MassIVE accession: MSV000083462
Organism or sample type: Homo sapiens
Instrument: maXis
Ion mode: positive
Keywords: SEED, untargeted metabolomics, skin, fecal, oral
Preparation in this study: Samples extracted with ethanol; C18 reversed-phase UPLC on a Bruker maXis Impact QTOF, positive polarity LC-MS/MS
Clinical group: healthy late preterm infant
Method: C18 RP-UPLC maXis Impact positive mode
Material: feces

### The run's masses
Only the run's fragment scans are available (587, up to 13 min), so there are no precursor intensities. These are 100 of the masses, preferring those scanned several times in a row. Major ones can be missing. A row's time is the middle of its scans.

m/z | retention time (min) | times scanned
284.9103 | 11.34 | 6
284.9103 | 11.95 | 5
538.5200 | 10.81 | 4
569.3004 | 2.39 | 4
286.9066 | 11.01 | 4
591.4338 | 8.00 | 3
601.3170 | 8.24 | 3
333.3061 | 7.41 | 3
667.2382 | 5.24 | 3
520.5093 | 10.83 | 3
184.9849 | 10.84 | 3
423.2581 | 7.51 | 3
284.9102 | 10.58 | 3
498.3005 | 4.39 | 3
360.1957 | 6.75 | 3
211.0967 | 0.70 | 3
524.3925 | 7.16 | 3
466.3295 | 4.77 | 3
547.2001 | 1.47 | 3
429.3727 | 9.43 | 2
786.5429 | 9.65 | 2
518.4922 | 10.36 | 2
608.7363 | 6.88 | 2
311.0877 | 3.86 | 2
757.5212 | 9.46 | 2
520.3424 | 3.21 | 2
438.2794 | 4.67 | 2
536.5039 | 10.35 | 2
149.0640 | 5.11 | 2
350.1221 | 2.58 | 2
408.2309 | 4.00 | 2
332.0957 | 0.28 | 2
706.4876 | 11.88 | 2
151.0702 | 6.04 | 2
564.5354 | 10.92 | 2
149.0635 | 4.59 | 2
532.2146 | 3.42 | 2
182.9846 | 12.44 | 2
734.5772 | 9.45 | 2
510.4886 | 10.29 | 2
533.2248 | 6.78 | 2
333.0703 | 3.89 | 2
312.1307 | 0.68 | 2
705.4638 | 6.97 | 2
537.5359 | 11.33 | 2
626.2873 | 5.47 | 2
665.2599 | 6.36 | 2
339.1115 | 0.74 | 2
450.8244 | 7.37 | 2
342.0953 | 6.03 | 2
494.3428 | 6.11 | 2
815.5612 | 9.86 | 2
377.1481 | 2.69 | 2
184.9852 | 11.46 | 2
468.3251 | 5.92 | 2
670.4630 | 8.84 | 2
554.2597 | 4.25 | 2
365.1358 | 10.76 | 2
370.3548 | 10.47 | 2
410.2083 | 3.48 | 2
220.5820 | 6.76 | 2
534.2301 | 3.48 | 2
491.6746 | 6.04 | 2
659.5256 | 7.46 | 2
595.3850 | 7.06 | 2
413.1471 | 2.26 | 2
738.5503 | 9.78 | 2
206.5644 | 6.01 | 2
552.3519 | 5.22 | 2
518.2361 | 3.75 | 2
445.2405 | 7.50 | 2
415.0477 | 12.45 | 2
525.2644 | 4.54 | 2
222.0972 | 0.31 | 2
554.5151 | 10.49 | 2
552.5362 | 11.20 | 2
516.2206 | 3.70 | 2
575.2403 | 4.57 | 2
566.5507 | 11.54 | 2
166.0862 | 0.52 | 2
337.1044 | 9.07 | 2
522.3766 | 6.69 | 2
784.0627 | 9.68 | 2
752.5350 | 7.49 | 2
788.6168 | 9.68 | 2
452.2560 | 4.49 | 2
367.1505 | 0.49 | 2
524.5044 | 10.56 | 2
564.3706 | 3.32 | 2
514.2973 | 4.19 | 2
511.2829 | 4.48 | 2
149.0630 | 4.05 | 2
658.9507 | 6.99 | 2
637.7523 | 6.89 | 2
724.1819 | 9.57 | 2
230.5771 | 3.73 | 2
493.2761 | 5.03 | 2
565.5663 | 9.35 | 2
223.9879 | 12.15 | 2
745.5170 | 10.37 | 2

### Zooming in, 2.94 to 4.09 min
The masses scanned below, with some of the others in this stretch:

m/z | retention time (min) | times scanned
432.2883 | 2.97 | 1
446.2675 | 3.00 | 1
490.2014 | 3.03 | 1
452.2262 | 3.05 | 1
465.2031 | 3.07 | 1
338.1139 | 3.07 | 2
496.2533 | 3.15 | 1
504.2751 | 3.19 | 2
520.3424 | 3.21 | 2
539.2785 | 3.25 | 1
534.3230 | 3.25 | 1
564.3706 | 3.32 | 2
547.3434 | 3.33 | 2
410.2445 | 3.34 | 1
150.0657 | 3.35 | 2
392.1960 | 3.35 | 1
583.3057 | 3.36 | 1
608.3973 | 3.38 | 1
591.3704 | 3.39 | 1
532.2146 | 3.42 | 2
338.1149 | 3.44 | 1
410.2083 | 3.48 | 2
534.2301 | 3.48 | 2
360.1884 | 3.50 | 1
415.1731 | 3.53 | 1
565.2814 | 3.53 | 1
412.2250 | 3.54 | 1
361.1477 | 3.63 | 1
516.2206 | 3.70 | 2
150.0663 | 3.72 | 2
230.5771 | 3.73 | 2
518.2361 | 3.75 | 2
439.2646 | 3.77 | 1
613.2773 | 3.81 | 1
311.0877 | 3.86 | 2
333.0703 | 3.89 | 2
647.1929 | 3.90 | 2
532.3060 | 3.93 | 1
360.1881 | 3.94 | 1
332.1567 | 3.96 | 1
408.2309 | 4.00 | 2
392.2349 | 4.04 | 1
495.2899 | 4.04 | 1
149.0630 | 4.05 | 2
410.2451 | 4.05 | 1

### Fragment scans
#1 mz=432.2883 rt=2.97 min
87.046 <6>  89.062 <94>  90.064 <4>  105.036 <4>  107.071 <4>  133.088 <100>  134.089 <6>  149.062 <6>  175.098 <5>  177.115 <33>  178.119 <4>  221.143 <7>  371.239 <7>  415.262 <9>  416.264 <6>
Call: Ion formula probably C24H38N3O4+. This scan alone may not settle the call. (p = 0.71)

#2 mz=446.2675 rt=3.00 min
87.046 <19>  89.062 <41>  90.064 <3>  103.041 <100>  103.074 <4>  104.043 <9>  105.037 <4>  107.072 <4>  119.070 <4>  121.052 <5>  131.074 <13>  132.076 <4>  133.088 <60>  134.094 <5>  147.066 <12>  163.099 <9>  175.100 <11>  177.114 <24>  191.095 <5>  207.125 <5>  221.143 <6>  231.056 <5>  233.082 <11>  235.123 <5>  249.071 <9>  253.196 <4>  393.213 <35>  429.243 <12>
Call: Mass differences fit NH3 to 429.243. By mass alone: 89.062 C4H9O2+, 87.046 C4H7O2+. Formula candidates: C24H36N3O5+, score 0.33.

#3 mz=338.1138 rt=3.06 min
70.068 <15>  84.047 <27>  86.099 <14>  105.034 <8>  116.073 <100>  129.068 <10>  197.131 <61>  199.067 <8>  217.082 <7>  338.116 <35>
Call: Formula candidates: C16H18F2N3OS+, score 0.88. If right, neutral C16H17F2N3OS, [M+H]+.

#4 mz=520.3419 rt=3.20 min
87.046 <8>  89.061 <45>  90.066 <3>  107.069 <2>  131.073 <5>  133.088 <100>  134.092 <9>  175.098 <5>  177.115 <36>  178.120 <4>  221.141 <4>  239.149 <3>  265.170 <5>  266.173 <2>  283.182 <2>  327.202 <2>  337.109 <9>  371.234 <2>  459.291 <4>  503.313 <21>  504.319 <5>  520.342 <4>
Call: Mass differences fit NH3 to 503.313. By mass alone: 89.061 C4H9O2+. Formula candidates: C26H51NO7P+, score 0.42.

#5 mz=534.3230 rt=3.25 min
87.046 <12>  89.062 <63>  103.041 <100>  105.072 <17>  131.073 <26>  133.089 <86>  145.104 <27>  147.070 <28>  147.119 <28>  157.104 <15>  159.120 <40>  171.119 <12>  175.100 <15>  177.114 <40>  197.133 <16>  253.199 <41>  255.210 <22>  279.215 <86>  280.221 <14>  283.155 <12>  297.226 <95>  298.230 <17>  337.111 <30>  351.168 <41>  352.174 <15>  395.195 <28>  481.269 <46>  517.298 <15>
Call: Mass differences fit NH3 to 517.298. By mass alone: 87.046 C4H7O2+.

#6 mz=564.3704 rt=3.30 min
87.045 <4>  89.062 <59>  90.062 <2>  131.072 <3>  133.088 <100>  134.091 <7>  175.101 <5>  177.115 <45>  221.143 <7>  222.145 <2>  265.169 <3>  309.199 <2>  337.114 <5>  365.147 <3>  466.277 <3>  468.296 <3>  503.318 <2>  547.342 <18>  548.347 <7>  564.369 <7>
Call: Mass differences fit NH3 to 547.342. Ion formula probably C28H54NO10+. The call may need more than this one scan. (p = 0.54)

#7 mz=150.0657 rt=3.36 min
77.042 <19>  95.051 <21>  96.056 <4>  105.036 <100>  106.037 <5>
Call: Likely formula C7H7N3O ([M+H]+, ion C7H8N3O+). Much of the strong signal is not assigned to this ion.

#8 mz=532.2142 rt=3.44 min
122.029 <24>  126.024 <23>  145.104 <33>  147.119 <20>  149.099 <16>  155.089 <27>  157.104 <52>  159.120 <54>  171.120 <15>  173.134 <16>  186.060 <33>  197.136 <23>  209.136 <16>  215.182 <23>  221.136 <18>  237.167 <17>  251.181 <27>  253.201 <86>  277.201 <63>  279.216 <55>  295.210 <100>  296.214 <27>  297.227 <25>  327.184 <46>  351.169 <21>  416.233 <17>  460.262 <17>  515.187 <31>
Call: Mass differences fit NH3 to 515.187. Formula candidates: C26H34N3O7S+, score 0.30; C23H38N3O7S2+, score 0.29.

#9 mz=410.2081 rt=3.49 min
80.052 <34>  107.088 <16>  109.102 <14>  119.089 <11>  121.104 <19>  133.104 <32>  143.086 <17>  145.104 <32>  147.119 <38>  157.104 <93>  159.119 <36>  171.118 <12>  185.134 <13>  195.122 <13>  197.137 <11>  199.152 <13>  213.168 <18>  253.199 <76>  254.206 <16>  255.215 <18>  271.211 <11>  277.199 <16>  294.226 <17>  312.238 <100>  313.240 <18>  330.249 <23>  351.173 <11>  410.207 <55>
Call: Mass differences fit SO3 to 330.249. By mass alone: 109.102 C8H13+.

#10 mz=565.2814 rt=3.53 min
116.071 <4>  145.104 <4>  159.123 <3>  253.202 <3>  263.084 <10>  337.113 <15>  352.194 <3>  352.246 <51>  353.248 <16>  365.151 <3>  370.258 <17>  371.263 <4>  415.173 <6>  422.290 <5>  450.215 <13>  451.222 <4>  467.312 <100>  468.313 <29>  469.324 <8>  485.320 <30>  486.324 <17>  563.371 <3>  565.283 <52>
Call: Assigned product ions: 485.320 C28H46NaO5+, 467.312 C28H44NaO4+, 337.113 C17H21O5S+. Ion formula probably C28H46NaO8S+. (p = 0.81)

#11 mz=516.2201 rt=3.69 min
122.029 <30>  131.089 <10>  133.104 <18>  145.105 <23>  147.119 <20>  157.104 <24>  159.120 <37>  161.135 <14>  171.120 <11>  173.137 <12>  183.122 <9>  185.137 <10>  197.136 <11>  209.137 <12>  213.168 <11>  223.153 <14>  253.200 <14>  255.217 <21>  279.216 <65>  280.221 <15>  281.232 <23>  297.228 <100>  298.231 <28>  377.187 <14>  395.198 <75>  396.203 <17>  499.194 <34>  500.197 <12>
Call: Mass differences fit NH3 to 499.194. Ion formula probably C25H35NNaO9+. This ion alone may not settle the call.

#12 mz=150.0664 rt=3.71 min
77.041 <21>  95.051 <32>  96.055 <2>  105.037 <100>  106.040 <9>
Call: Likely formula C7H7N3O ([M+H]+, ion C7H8N3O+). Much of the strong signal is not assigned to this ion.

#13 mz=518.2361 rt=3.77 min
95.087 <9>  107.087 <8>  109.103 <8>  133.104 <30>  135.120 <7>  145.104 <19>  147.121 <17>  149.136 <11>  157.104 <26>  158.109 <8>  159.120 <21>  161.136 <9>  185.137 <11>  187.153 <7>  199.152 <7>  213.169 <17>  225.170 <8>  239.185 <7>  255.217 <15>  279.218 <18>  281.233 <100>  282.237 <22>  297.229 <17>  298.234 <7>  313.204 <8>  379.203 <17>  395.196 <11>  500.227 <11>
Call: Mass differences fit H2O to 500.227. By mass alone: 109.103 C8H13+, 107.087 C8H11+, 95.087 C7H11+.

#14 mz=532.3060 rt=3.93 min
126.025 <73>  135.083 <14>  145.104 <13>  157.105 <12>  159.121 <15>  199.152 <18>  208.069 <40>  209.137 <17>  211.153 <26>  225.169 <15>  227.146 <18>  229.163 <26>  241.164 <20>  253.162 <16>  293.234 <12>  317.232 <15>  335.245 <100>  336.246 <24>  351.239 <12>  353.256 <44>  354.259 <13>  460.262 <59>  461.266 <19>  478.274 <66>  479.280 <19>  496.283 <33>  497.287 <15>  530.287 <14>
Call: Mass differences fit 2 H2O to 496.283, 3 H2O to 478.274.

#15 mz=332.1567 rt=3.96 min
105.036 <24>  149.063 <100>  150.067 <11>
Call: Ion formula probably C19H23O5+. What was isolated is the M+1 isotope of that ion.

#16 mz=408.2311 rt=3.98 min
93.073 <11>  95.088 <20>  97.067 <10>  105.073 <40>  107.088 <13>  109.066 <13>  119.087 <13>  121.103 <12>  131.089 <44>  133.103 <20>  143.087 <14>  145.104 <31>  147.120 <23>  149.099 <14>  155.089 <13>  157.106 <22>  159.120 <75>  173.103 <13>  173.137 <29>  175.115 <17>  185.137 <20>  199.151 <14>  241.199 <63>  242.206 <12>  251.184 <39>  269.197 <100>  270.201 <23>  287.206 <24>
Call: By mass alone: 121.103 C9H13+, 109.066 C7H9O+. Formula candidates: C21H34N3O3S+, score 0.10.

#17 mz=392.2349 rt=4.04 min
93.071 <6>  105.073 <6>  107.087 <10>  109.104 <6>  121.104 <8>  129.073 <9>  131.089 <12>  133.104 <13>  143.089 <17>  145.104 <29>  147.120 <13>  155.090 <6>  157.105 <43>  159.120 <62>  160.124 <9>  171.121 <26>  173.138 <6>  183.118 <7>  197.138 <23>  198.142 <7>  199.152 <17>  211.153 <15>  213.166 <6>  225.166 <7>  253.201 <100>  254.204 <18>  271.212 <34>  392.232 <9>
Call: By mass alone: 107.087 C8H11+, 93.071 C7H9+.

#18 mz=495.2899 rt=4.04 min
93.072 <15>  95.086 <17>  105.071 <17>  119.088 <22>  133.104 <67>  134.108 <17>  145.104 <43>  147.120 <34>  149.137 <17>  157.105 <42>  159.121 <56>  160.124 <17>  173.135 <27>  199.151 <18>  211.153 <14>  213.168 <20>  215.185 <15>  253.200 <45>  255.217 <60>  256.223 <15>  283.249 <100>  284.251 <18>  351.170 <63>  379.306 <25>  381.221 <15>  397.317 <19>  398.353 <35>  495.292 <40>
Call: By mass alone: 95.086 C7H11+. Formula candidates: C26H43N2O5S+, score 0.15.

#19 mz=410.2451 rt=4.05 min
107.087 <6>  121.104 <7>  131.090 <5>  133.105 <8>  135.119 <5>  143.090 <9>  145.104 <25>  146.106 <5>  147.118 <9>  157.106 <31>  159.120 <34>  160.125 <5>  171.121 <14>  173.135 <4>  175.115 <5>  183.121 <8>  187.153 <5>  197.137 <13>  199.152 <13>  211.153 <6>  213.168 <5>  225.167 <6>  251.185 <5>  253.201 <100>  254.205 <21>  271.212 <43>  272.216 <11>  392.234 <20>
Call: Mass differences fit H2O to 392.234. By mass alone: 107.087 C8H11+. Formula candidates: C21H36N3O3S+, score 0.21.

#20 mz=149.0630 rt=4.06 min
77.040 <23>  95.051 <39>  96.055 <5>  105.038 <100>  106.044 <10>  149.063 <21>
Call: Formula candidates: C6H13O2S+, score 0.67. Under C6H13O2S+: peaks explained: 105.038 C4H9OS+, 95.051 C6H7O+.

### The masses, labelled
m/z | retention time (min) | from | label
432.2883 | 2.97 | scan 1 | tentatively C24H38N3O4+
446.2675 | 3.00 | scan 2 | unlabelled
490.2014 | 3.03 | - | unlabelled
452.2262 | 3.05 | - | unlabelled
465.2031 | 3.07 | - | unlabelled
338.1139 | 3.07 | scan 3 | unlabelled
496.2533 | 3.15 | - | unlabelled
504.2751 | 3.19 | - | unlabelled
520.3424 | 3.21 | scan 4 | unlabelled
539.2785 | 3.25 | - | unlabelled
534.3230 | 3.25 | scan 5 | unlabelled
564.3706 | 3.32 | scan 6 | tentatively C28H54NO10+
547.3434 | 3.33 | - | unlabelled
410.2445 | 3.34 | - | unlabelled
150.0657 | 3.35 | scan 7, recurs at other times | probably C7H7N3O [M+H]+ (the spectrum may be mixed) (perhaps background, or a peak's tail)
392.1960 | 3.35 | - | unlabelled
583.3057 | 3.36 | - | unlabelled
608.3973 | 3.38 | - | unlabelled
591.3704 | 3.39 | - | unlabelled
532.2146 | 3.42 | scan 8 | unlabelled
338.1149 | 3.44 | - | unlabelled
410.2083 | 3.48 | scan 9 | unlabelled
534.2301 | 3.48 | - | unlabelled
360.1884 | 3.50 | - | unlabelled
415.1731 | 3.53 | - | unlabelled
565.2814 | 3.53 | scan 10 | tentatively C28H46NaO8S+
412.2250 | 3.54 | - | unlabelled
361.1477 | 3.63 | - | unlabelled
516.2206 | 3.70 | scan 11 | tentatively C25H35NNaO9+
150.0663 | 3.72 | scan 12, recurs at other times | probably C7H7N3O [M+H]+ (the spectrum may be mixed) (perhaps background, or a peak's tail)
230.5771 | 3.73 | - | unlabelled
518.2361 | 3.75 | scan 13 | unlabelled
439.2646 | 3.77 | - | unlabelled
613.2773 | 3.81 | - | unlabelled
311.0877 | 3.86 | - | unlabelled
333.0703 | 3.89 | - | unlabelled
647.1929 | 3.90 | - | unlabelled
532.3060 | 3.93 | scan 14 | unlabelled
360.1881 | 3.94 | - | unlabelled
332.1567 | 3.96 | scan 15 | perhaps an isotope peak of C19H23O5+
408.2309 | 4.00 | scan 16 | unlabelled
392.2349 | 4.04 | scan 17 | unlabelled
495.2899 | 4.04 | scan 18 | unlabelled
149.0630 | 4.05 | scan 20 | unlabelled
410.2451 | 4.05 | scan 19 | unlabelled